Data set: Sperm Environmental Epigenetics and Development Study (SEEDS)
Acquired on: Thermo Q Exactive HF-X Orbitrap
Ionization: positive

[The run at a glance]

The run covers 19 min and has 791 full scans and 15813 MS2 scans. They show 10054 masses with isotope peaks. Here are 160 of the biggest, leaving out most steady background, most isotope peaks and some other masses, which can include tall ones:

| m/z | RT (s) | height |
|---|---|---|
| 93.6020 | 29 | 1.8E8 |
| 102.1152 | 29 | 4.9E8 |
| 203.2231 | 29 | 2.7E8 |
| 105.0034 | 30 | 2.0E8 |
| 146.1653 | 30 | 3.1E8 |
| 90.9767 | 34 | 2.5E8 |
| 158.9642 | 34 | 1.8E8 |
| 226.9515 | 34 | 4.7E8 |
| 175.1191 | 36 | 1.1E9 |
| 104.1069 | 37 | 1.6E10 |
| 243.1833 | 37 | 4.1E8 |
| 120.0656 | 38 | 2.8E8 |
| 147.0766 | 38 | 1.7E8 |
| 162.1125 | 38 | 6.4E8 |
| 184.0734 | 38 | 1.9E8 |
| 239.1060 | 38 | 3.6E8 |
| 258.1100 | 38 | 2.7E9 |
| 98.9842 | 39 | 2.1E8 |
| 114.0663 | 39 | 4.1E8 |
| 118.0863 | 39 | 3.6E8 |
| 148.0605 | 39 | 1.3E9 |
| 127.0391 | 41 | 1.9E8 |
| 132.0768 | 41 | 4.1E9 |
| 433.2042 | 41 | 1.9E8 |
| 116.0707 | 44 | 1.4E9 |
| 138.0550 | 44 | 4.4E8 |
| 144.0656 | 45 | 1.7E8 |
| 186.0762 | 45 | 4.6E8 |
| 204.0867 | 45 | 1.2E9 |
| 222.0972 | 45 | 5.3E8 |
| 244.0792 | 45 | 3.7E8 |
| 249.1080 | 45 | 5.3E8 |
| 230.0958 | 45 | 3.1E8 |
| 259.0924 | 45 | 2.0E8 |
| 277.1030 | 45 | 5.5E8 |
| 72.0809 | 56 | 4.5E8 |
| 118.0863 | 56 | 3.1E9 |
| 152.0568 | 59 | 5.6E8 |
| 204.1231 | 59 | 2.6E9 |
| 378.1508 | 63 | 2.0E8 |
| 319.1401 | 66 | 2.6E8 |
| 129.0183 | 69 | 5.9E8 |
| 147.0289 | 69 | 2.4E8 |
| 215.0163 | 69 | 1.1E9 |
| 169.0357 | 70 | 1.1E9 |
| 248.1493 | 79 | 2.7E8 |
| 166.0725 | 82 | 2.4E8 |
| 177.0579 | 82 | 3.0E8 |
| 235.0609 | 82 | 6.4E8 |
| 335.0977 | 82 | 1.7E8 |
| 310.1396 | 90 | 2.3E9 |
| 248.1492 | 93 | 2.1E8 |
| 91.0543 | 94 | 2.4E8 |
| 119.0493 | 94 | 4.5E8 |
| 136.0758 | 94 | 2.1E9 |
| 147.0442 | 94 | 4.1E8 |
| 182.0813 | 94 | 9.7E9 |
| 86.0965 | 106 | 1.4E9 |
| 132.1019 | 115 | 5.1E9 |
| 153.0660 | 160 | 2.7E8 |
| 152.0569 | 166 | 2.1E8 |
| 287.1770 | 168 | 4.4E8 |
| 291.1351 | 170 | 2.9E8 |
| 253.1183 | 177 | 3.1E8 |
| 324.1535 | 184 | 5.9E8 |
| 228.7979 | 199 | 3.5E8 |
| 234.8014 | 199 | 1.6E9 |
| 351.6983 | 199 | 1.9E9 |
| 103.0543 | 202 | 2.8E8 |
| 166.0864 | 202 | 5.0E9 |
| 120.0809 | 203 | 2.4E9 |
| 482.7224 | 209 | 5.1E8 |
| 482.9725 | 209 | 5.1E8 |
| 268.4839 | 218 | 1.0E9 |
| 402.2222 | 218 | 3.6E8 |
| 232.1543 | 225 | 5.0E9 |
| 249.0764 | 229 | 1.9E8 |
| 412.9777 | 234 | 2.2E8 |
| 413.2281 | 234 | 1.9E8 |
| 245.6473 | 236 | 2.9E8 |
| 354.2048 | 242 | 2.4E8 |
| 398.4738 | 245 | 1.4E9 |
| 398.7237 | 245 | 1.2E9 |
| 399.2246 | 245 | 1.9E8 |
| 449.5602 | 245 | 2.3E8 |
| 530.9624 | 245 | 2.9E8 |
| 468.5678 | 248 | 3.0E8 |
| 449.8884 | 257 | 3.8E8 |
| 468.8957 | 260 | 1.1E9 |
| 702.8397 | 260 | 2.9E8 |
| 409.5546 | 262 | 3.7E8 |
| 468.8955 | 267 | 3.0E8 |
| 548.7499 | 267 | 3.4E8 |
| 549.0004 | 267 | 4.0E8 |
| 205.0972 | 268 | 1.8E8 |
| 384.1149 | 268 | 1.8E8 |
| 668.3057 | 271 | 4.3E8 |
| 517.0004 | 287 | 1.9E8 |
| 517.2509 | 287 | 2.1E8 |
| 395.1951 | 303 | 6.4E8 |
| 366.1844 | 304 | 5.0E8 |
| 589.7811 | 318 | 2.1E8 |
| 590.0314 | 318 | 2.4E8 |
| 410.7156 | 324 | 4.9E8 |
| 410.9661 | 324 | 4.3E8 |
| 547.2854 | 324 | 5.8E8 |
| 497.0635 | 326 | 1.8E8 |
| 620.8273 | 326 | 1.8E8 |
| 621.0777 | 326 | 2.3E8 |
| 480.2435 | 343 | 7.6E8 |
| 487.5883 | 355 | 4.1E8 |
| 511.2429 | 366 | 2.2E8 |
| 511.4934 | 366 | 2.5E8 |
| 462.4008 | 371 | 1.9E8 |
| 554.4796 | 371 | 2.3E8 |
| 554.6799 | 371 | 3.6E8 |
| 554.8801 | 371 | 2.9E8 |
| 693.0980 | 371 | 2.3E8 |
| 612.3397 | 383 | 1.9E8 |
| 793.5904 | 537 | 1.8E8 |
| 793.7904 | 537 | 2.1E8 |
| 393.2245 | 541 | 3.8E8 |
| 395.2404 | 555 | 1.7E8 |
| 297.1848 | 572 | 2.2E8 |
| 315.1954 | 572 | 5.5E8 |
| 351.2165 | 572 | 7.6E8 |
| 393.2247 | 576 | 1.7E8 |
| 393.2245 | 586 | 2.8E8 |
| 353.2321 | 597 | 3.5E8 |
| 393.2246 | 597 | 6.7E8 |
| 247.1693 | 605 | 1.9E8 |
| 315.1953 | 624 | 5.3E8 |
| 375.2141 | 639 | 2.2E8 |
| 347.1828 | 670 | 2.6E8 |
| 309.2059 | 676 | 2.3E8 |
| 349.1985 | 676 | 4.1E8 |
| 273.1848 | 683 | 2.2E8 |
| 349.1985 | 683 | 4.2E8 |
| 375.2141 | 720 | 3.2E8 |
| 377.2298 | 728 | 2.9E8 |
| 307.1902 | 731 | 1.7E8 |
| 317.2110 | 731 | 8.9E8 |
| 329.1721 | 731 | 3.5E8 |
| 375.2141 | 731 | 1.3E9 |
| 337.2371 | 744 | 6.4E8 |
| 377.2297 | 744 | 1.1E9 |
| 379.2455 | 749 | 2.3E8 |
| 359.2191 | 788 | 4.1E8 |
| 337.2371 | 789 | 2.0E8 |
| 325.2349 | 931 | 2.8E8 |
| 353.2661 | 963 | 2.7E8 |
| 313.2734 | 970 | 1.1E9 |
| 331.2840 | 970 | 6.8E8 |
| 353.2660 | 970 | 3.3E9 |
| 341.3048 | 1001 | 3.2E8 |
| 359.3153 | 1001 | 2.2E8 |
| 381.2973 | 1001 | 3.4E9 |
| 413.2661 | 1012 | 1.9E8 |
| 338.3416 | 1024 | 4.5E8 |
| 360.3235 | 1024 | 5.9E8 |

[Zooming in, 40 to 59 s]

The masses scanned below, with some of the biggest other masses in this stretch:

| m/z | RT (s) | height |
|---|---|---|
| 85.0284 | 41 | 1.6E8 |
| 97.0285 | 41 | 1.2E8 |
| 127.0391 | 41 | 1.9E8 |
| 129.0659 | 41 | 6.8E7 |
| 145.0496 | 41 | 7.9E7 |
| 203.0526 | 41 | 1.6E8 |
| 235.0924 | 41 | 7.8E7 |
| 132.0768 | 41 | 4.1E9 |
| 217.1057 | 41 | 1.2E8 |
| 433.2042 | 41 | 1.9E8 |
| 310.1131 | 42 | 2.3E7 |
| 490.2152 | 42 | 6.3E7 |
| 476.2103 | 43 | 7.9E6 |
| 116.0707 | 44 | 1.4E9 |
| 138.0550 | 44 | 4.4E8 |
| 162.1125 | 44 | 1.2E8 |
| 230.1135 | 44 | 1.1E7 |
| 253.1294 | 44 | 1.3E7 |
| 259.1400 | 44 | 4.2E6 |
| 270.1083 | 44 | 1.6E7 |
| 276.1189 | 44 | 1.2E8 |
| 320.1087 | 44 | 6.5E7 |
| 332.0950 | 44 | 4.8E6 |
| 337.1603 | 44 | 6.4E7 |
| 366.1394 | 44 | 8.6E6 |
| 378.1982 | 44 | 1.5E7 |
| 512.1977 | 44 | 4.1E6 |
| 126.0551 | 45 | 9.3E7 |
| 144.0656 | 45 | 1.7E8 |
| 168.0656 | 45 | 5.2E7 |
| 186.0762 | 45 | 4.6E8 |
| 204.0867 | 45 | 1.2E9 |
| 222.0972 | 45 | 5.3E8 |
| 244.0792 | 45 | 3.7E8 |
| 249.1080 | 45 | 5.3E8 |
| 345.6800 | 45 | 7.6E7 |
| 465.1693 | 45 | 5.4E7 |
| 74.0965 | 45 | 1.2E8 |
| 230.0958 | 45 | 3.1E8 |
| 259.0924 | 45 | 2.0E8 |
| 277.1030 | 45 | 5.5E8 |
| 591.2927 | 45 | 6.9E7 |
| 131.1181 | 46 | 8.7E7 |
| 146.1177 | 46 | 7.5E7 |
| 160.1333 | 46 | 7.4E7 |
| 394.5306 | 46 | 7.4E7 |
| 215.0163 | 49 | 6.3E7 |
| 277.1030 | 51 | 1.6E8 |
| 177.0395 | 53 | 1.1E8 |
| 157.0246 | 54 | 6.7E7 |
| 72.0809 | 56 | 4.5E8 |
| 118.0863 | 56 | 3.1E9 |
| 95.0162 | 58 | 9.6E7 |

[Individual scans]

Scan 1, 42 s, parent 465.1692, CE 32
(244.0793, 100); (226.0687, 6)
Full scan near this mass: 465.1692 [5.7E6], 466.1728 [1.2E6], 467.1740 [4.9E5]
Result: Tentative composition C16H30N2NaO12+.
Peaks: 226.0687 C8H13NNaO5+ | 244.0793 C8H15NNaO6+

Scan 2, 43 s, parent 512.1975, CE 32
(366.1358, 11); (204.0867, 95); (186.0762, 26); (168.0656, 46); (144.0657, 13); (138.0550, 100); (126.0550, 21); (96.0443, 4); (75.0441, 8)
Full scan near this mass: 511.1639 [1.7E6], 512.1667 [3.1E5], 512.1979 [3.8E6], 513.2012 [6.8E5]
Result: [M+H-H2O]+ of C20H35NO15; a weak lead is globo-H, CC(=O)NC1C(O)OC(CO)C(O)C1OC1OC(CO)C(O)C(O)C1OC1OC(C)C(O)C(O)C1O or something close to it. Likely class: Organooxygen compounds.
Peaks: 75.0441 C3H7O2+ | 96.0443 C5H6NO+ | 126.0550 C6H8NO2+ | 138.0550 C7H8NO2+ | 144.0657 C6H10NO3+ | 168.0656 C8H10NO3+ | 186.0762 C8H12NO4+ | 204.0867 C8H14NO5+
Chance of each structure for C20H35NO15 [M+H-H2O]+: globo-H, CC(=O)NC1C(O)OC(CO)C(O)C1OC1OC(CO)C(O)C(O)C1OC1OC(C)C(O)C(O)C1O (0.31) | Glycan Le-X Trisaccharide, CC(=O)NC1C(O)OC(CO)C(OC2OC(CO)C(O)C(O)C2O)C1OC1OC(C)C(O)C(O)C1O (0.08) | Glycan Le-A Trisaccharide, CC(=O)NC1C(O)OC(CO)C(OC2OC(C)C(O)C(O)C2O)C1OC1OC(CO)C(O)C(O)C1O (0.06) | none of these (0.55)

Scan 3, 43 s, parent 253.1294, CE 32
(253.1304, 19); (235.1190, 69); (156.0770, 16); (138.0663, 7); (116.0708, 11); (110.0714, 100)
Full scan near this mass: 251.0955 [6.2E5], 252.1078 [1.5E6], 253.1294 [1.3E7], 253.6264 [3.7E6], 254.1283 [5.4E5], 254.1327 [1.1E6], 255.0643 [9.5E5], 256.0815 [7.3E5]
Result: [M+H]+ of C11H16N4O3; a weak lead is Histidylproline, NC(Cc1c[nH]cn1)C(=O)N1CCCC1C(=O)O or something close to it. Likely class: Carboxylic acids and derivatives.
Peaks: 110.0714 C5H8N3+ | 116.0708 C5H10NO2+ | 138.0663 C6H8N3O+ | 156.0770 C6H10N3O2+ | 235.1190 C11H15N4O2+ | 253.1304 C11H17N4O3+ (precursor)

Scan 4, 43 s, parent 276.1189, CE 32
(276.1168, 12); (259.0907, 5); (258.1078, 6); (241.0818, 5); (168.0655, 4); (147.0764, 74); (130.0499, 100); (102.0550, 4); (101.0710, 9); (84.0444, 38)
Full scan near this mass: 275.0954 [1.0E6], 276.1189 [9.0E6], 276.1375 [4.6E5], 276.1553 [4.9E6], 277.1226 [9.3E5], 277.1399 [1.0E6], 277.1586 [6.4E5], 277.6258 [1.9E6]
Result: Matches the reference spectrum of gamma-Glutamylglutamine. Formula C10H17N3O6, ion [M+H]+, structure NC(=O)CCC(NC(=O)CCC(N)C(=O)O)C(=O)O. Ambiguous: Glu-Gln (NC(=O)CCC(NC(=O)C(N)CCC(=O)O)C(=O)O) fits too. Belongs to Carboxylic acids and derivatives.
Peaks: 84.0444 C4H6NO+ | 101.0710 C4H9N2O+ | 102.0550 C4H8NO2+ | 130.0499 C5H8NO3+ | 147.0764 C5H11N2O3+ | 168.0655 C8H10NO3+ | 241.0818 C10H13N2O5+ | 276.1168 C10H18N3O6+ (precursor)

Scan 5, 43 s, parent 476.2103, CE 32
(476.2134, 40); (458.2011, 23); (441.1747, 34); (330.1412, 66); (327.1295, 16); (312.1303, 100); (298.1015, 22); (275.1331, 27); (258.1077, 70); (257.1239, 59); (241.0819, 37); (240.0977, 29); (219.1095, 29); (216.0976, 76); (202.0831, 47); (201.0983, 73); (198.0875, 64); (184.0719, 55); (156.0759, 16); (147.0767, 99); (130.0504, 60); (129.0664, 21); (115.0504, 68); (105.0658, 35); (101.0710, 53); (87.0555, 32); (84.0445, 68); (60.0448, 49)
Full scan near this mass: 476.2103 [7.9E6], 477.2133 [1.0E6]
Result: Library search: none. Candidate ion formulas, none certain: C17H30N7O9+ 0.26. Losses from the precursor: H2O to 458.2011, H2O + NH3 to 441.1747. Small ions: 147.0767 C5H11N2O3+, 130.0504 C5H8NO3+, 129.0664 C5H9N2O2+, 115.0504 C4H7N2O2+, 105.0658 C3H9N2O2+, 101.0710 C4H9N2O+, 87.0555 C3H7N2O+, 84.0445 C4H6NO+, 60.0448 C2H6NO+. Often a marker: 84.0445 (glutamate or glutamine fragment); isomers are possible.

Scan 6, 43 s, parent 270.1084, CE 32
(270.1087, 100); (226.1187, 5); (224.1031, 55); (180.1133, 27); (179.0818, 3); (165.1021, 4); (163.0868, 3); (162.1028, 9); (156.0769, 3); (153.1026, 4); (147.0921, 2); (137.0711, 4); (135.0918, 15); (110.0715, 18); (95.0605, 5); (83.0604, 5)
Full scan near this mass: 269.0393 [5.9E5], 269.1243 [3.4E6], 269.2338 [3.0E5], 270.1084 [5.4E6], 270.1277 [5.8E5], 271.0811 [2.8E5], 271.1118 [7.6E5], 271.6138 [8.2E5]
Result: Ion C11H16N3O5+, likely [M+H]+ of C11H15N3O5; structure open. Likely class: Carboxylic acids and derivatives.
Peaks: 83.0604 C4H7N2+ | 95.0605 C5H7N2+ | 110.0715 C5H8N3+ | 135.0918 C8H11N2+ | 137.0711 C7H9N2O+ | 147.0921 C9H11N2+ | 153.1026 C8H13N2O+ | 156.0769 C6H10N3O2+ | 162.1028 C9H12N3+ | 163.0868 C9H11N2O+ | 165.1021 C9H13N2O+ | 179.0818 C9H11N2O2+ | 180.1133 C9H14N3O+ | 224.1031 C10H14N3O3+ | 226.1187 C10H16N3O3+ | 270.1087 C11H16N3O5+ (precursor)

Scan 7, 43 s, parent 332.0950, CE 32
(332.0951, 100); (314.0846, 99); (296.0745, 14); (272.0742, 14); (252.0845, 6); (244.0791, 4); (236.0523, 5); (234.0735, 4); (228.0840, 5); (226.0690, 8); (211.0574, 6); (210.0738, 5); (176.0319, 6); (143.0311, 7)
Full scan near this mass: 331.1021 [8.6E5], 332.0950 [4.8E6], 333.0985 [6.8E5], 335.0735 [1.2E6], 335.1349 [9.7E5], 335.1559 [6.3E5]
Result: N-acetylneuraminate, C11H19NO9, [M+Na]+, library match (level 2). SMILES CC(O)=NC1C(O)CC(O)(C(=O)O)OC1C(O)C(O)CO.
Peaks: 143.0311 C4H8NaO4+ | 210.0738 C8H13NNaO4+ | 211.0574 C8H12NaO5+ | 226.0690 C8H13NNaO5+ | 228.0840 C8H15NNaO5+ | 244.0791 C8H15NNaO6+ | 252.0845 C10H15NNaO5+ | 272.0742 C9H15NNaO7+ | 314.0846 C11H17NNaO8+ | 332.0951 C11H19NNaO9+ (precursor)

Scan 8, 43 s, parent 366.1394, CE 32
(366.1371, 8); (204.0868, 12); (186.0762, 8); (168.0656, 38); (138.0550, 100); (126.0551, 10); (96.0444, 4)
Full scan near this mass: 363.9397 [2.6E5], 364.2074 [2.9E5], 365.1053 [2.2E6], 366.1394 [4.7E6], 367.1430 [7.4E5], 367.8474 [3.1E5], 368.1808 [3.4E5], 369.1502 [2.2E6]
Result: Putatively Gal.beta.1-4GlcNAc (C14H25NO11, [M+H-H2O]+): CC(=O)NC1C(O)OC(CO)C(OC2OC(CO)C(O)C(O)C2O)C1O Could also be Glycan Lacto-N-biose (CC(=O)NC1C(O)OC(CO)C(O)C1OC1OC(CO)C(O)C(O)C1O). Class: Organooxygen compounds.
Peaks: 126.0551 C6H8NO2+ | 138.0550 C7H8NO2+ | 168.0656 C8H10NO3+ | 186.0762 C8H12NO4+ | 204.0868 C8H14NO5+ | 366.1371 C14H24NO10+ (precursor)

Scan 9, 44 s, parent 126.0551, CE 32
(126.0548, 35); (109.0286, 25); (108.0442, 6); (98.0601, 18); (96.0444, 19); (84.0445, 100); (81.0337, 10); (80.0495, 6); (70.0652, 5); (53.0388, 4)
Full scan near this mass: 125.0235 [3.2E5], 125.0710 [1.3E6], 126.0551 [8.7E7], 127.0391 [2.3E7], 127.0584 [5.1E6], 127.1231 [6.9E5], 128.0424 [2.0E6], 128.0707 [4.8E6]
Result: Ion formula C6H8NO2+; adduct and structure open. Possibly formed in the source.
Peaks: 53.0388 C4H5+ | 70.0652 C4H8N+ | 80.0495 C5H6N+ | 81.0337 C5H5O+ | 84.0445 C4H6NO+ | 96.0444 C5H6NO+ | 98.0601 C5H8NO+ | 108.0442 C6H6NO+ | 109.0286 C6H5O2+ | 126.0548 C6H8NO2+ (precursor)

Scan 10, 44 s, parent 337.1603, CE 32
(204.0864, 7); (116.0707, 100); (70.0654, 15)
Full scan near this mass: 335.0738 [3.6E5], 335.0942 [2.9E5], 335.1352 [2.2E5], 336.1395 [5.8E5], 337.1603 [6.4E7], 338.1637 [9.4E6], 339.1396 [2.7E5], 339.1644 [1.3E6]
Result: Tentative composition C13H25N2O8+.
Peaks: 70.0654 C4H8N+ | 116.0707 C5H10NO2+ | 204.0864 C8H14NO5+
Chance of each structure for C13H24N2O8 [M+H]+: CC(=O)NC1C(O)OC(CO)C(O)C1OC(C)CNCC(=O)O (0.43) | none of these (0.57)

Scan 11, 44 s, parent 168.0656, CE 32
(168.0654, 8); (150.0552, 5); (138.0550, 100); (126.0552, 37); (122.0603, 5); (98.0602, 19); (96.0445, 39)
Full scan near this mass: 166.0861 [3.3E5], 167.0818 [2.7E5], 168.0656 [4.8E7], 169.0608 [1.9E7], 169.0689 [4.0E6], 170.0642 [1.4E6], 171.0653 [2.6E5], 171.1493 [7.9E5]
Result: Level 3: related to the [M+H-2H2O]+ ion of N-acetylglucosamine, CC(O)=NC1C(O)OC(CO)C(O)C1O, with -H2O (-18.0106 Da). That gives C8H10NO3+. Treat the relationship as a lead only.
Peaks: 96.0445 C5H6NO+ | 98.0602 C5H8NO+ | 126.0552 C6H8NO2+ | 138.0550 C7H8NO2+ | 150.0552 C8H8NO2+ | 168.0654 C8H10NO3+ (precursor)

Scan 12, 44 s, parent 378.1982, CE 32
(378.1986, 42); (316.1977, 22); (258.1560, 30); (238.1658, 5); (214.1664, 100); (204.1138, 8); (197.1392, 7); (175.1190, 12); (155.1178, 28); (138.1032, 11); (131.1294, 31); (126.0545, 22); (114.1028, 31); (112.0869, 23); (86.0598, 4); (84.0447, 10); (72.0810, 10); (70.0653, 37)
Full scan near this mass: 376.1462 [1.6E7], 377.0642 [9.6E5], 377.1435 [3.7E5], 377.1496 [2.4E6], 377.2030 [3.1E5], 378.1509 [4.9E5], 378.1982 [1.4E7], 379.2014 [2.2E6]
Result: Tentative composition C14H28N5O7+. Another ion of the same compound would help confirm this.
Peaks: 70.0653 C4H8N+ | 72.0810 C4H10N+ | 84.0447 C4H6NO+ | 86.0598 C4H8NO+ | 112.0869 C5H10N3+ | 114.1028 C5H12N3+ | 126.0545 C6H8NO2+ | 131.1294 C5H15N4+ | 138.1032 C7H12N3+ | 155.1178 C8H15N2O+ | 175.1190 C6H15N4O2+ | 197.1392 C9H17N4O+ | 204.1138 C11H14N3O+ | 214.1664 C9H20N5O+ | 258.1560 C10H20N5O3+ | 316.1977 C13H26N5O4+ | 378.1986 C14H28N5O7+ (precursor)

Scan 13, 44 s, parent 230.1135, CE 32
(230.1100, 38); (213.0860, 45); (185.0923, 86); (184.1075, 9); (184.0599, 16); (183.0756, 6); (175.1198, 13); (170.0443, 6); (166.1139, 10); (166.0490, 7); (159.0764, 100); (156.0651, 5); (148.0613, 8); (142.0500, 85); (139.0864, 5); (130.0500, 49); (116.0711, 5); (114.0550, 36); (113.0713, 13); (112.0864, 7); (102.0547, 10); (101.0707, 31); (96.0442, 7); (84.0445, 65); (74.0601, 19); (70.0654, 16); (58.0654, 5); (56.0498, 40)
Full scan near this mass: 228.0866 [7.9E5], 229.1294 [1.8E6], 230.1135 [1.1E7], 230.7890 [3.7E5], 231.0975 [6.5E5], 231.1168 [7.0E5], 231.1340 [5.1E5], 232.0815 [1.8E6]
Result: Tentative composition C9H16N3O4+.
Peaks: 56.0498 C3H6N+ | 58.0654 C3H8N+ | 70.0654 C4H8N+ | 74.0601 C3H8NO+ | 84.0445 C4H6NO+ | 96.0442 C5H6NO+ | 101.0707 C4H9N2O+ | 102.0547 C4H8NO2+ | 112.0864 C5H10N3+ | 113.0713 C5H9N2O+ | 114.0550 C5H8NO2+ | 116.0711 C5H10NO2+ | 130.0500 C5H8NO3+ | 139.0864 C7H11N2O+ | 142.0500 C6H8NO3+ | 148.0613 C5H10NO4+ | 156.0651 C7H10NO3+ | 159.0764 C6H11N2O3+ | 170.0443 C7H8NO4+ | 183.0756 C8H11N2O3+ | 184.0599 C8H10NO4+ | 184.1075 C8H14N3O2+ | 185.0923 C8H13N2O3+

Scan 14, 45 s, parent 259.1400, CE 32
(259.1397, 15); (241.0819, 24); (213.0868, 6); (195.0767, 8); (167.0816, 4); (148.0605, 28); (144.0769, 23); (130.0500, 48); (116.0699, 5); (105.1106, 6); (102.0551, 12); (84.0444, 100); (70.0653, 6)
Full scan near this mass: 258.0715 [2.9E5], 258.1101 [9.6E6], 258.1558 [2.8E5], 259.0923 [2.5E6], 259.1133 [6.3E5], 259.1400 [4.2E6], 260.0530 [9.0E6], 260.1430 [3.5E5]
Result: Ion C10H19N4O4+, likely [M+H]+ of C10H18N4O4; structure open.
Peaks: 70.0653 C4H8N+ | 84.0444 C4H6NO+ | 102.0551 C4H8NO2+ | 116.0699 C5H10NO2+ | 130.0500 C5H8NO3+ | 144.0769 C5H10N3O2+ | 148.0605 C5H10NO4+ | 167.0816 C8H11N2O2+ | 195.0767 C9H11N2O3+ | 213.0868 C9H13N2O4+ | 259.1397 C10H19N4O4+ (precursor)

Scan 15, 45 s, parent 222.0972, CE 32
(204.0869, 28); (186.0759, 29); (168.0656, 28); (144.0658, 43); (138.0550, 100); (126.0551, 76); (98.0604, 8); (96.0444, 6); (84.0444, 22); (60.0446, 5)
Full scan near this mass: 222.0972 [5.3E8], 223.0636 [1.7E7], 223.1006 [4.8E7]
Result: Neutral formula C8H15NO6 ([M+H]+); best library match N-acetylglucosamine, SMILES CC(O)=NC1C(O)OC(CO)C(O)C1O. Ambiguous: N-Acetyl-D-Mannosamine (CC(O)=NC(C=O)C(O)C(O)C(O)CO) fits too.
Peaks: 60.0446 C2H6NO+ | 84.0444 C4H6NO+ | 96.0444 C5H6NO+ | 98.0604 C5H8NO+ | 126.0551 C6H8NO2+ | 138.0550 C7H8NO2+ | 144.0658 C6H10NO3+ | 168.0656 C8H10NO3+ | 186.0759 C8H12NO4+ | 204.0869 C8H14NO5+

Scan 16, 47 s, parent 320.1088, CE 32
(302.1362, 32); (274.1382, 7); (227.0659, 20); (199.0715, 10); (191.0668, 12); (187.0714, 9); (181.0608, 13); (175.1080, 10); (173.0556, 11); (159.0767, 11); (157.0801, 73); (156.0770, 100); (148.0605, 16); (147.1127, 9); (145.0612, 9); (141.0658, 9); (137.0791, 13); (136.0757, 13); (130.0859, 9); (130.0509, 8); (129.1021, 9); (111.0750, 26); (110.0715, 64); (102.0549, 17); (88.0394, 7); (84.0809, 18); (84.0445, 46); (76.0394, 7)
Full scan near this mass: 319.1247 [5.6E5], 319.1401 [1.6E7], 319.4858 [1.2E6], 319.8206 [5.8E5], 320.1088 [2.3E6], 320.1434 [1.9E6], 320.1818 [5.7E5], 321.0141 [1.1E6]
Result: [M+H]+ of C11H17N3O8; a weak lead is Glutamyl-aspartyl-glycine, NC(CCC(=O)O)C(=O)NC(CC(=O)O)C(=O)NCC(=O)O or something close to it. The spectrum may be mixed.
Peaks: 76.0394 C2H6NO2+ | 84.0445 C4H6NO+ | 84.0809 C5H10N+ | 88.0394 C3H6NO2+ | 102.0549 C4H8NO2+ | 110.0715 C5H8N3+ | 129.1021 C6H13N2O+ | 130.0509 C5H8NO3+ | 130.0859 C6H12NO2+ | 136.0757 C8H10NO+ | 141.0658 C6H9N2O2+ | 145.0612 C5H9N2O3+ | 147.1127 C6H15N2O2+ | 148.0605 C5H10NO4+ | 156.0770 C6H10N3O2+ | 159.0767 C6H11N2O3+ | 173.0556 C6H9N2O4+ | 175.1080 C7H15N2O3+ | 181.0608 C8H9N2O3+ | 187.0714 C7H11N2O4+ | 191.0668 C6H11N2O5+ | 199.0715 C8H11N2O4+ | 227.0659 C9H11N2O5+
Chance of each structure for C11H17N3O8 [M+H]+: Glutamyl-aspartyl-glycine, NC(CCC(=O)O)C(=O)NC(CC(=O)O)C(=O)NCC(=O)O (0.38) | none of these (0.62)

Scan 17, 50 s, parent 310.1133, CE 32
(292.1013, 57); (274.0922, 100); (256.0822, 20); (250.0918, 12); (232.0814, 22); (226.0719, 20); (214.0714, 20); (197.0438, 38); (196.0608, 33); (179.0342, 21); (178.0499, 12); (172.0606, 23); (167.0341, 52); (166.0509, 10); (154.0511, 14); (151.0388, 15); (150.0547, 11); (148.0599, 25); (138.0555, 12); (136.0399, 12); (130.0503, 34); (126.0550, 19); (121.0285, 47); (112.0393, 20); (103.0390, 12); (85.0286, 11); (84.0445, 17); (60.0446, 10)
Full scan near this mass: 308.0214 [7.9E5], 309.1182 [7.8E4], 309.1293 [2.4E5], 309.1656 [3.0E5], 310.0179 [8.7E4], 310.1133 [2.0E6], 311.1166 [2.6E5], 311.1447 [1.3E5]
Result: Comes out with scan 7, and the two masses fit one molecule, C11H19NO9, as [M+Na]+ there and [M+H]+ here. Level 2: N-acetylneuraminate | C11H19NO9 | [M+H]+ | CC(O)=NC1C(O)CC(O)(C(=O)O)OC1C(O)C(O)CO The spectrum does not separate it from Aceneuramic acid (CC(=O)NC(C(O)CC(=O)C(=O)O)C(O)C(O)C(O)CO).
Peaks: 60.0446 C2H6NO+ | 84.0445 C4H6NO+ | 85.0286 C4H5O2+ | 103.0390 C4H7O3+ | 112.0393 C5H6NO2+ | 121.0285 C7H5O2+ | 126.0550 C6H8NO2+ | 130.0503 C5H8NO3+ | 136.0399 C7H6NO2+ | 138.0555 C7H8NO2+ | 150.0547 C8H8NO2+ | 151.0388 C8H7O3+ | 166.0509 C8H8NO3+ | 167.0341 C8H7O4+ | 172.0606 C7H10NO4+ | 178.0499 C9H8NO3+ | 179.0342 C9H7O4+ | 196.0608 C9H10NO4+ | 197.0438 C9H9O5+ | 214.0714 C9H12NO5+ | 226.0719 C10H12NO5+ | 232.0814 C9H14NO6+ | 250.0918 C9H16NO7+ | 256.0822 C11H14NO6+ | 274.0922 C11H16NO7+

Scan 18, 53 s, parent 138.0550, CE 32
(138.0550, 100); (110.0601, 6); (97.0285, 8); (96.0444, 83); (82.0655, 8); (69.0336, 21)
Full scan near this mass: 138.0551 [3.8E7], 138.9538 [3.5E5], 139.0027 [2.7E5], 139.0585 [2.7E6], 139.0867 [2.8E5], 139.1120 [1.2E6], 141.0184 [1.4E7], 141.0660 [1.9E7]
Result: Appears at about the same time as scan 15, whose fragments include this mass, so it may be a piece formed before the scan. Going by this scan only: Ion formula C7H8NO2+; adduct and structure open. Possibly formed in the source.
Peaks: 69.0336 C4H5O+ | 82.0655 C5H8N+ | 96.0444 C5H6NO+ | 97.0285 C5H5O2+ | 110.0601 C6H8NO+ | 138.0550 C7H8NO2+ (precursor)

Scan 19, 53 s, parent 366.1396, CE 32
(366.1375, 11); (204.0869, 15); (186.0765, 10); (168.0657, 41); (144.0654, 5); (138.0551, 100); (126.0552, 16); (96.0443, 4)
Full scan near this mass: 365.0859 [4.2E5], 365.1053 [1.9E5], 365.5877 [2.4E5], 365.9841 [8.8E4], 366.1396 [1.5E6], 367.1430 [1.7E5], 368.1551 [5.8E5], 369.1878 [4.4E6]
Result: Ion formula C14H24NO10+; adduct and structure open. Likely class: Organooxygen compounds.
Peaks: 96.0443 C5H6NO+ | 126.0552 C6H8NO2+ | 138.0551 C7H8NO2+ | 144.0654 C6H10NO3+ | 168.0657 C8H10NO3+ | 186.0765 C8H12NO4+ | 204.0869 C8H14NO5+ | 366.1375 C14H24NO10+ (precursor)

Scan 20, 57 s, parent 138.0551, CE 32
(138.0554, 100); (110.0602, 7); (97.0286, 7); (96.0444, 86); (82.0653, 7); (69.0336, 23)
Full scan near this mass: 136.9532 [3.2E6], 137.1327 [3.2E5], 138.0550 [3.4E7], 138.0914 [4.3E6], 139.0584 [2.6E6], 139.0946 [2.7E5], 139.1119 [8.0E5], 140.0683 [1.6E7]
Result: Appears at about the same time as scan 15, which has this ion among its fragments, so it may be a piece formed before the scan. Going by this scan only: Ion formula C7H8NO2+; adduct and structure open. Possibly formed in the source.
Peaks: 69.0336 C4H5O+ | 82.0653 C5H8N+ | 96.0444 C5H6NO+ | 97.0286 C5H5O2+ | 110.0602 C6H8NO+ | 138.0554 C7H8NO2+ (precursor)

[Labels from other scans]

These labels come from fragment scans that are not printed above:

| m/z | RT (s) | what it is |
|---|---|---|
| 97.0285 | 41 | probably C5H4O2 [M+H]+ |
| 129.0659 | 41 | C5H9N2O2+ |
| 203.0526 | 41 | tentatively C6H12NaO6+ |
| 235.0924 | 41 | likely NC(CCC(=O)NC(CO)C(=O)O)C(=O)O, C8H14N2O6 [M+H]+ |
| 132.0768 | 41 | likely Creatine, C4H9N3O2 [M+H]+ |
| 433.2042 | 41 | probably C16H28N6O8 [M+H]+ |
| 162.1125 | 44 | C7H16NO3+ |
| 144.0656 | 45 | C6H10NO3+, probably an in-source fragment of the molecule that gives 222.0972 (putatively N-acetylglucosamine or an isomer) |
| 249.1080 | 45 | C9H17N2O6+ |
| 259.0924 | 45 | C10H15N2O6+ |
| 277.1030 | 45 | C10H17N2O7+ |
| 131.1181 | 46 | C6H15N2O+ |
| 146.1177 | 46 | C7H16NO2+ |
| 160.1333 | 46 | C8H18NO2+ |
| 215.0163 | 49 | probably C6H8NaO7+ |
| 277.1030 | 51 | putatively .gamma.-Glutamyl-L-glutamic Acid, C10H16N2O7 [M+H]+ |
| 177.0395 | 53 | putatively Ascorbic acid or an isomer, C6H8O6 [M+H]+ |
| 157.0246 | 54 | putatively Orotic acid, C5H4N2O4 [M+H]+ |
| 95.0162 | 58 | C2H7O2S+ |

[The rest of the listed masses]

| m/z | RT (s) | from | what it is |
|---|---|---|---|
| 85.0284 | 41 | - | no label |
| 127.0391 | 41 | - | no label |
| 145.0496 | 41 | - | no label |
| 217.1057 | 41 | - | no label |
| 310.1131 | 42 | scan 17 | putatively N-acetylneuraminate or an isomer, C11H19NO9 [M+H]+ |
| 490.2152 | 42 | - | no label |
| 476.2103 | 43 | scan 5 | no label |
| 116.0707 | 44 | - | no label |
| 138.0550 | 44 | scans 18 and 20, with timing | C7H8NO2+, probably an in-source fragment of the molecule that gives 222.0972 (putatively N-acetylglucosamine or an isomer) |
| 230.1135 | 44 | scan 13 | tentatively C9H16N3O4+ |
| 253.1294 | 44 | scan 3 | tentatively Histidylproline or an isomer, C11H16N4O3 [M+H]+ |
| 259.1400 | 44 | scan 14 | probably C10H18N4O4 [M+H]+ |
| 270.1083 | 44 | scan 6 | probably C11H15N3O5 [M+H]+ |
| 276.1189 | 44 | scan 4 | putatively gamma-Glutamylglutamine or an isomer, C10H17N3O6 [M+H]+ |
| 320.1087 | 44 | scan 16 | tentatively Glutamyl-aspartyl-glycine or an isomer, C11H17N3O8 [M+H]+ (the spectrum may be mixed) |
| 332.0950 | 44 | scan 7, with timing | probably [M+Na]+ of the molecule that gives 310.1131 (putatively N-acetylneuraminate or an isomer) |
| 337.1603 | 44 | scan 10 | tentatively C13H25N2O8+ |
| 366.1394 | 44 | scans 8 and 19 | putatively Gal.beta.1-4GlcNAc or an isomer, C14H25NO11 [M+H-H2O]+ |
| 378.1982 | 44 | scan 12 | tentatively C14H28N5O7+ |
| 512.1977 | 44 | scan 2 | tentatively globo-H or an isomer, C20H35NO15 [M+H-H2O]+ |
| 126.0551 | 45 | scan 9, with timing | C6H8NO2+, probably an in-source fragment of the molecule that gives 222.0972 (putatively N-acetylglucosamine or an isomer) |
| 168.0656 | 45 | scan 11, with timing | C8H10NO3+, probably an in-source fragment of the molecule that gives 222.0972 (putatively N-acetylglucosamine or an isomer) |
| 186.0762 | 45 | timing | probably [M+H-2H2O]+ of the molecule that gives 222.0972 (putatively N-acetylglucosamine or an isomer) |
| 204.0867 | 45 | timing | probably [M+H-H2O]+ of the molecule that gives 222.0972 (putatively N-acetylglucosamine or an isomer) |
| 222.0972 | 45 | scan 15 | putatively N-acetylglucosamine or an isomer, C8H15NO6 [M+H]+ |
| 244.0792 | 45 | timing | probably [M+Na]+ of the molecule that gives 222.0972 (putatively N-acetylglucosamine or an isomer) |
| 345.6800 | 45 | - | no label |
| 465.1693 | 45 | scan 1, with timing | probably [2M+Na]+ of the molecule that gives 222.0972 (putatively N-acetylglucosamine or an isomer) |
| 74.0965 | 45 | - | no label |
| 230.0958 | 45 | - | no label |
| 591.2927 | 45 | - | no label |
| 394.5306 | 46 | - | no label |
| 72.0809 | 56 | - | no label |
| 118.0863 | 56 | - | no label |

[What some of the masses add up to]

- At 42 s, 2 masses probably come from one molecule, putatively N-acetylneuraminate or an isomer (C11H19NO9): 310.1131 [M+H]+ and 332.0950 [M+Na]+.
- At 45 s, 9 masses probably come from one molecule, putatively N-acetylglucosamine or an isomer (C8H15NO6): 222.0972 [M+H]+, 244.0792 [M+Na]+, 204.0867 [M+H-H2O]+, 186.0762 [M+H-2H2O]+, 465.1693 [2M+Na]+, 126.0551 fragment, 138.0550 fragment, 144.0656 fragment and 168.0656 fragment.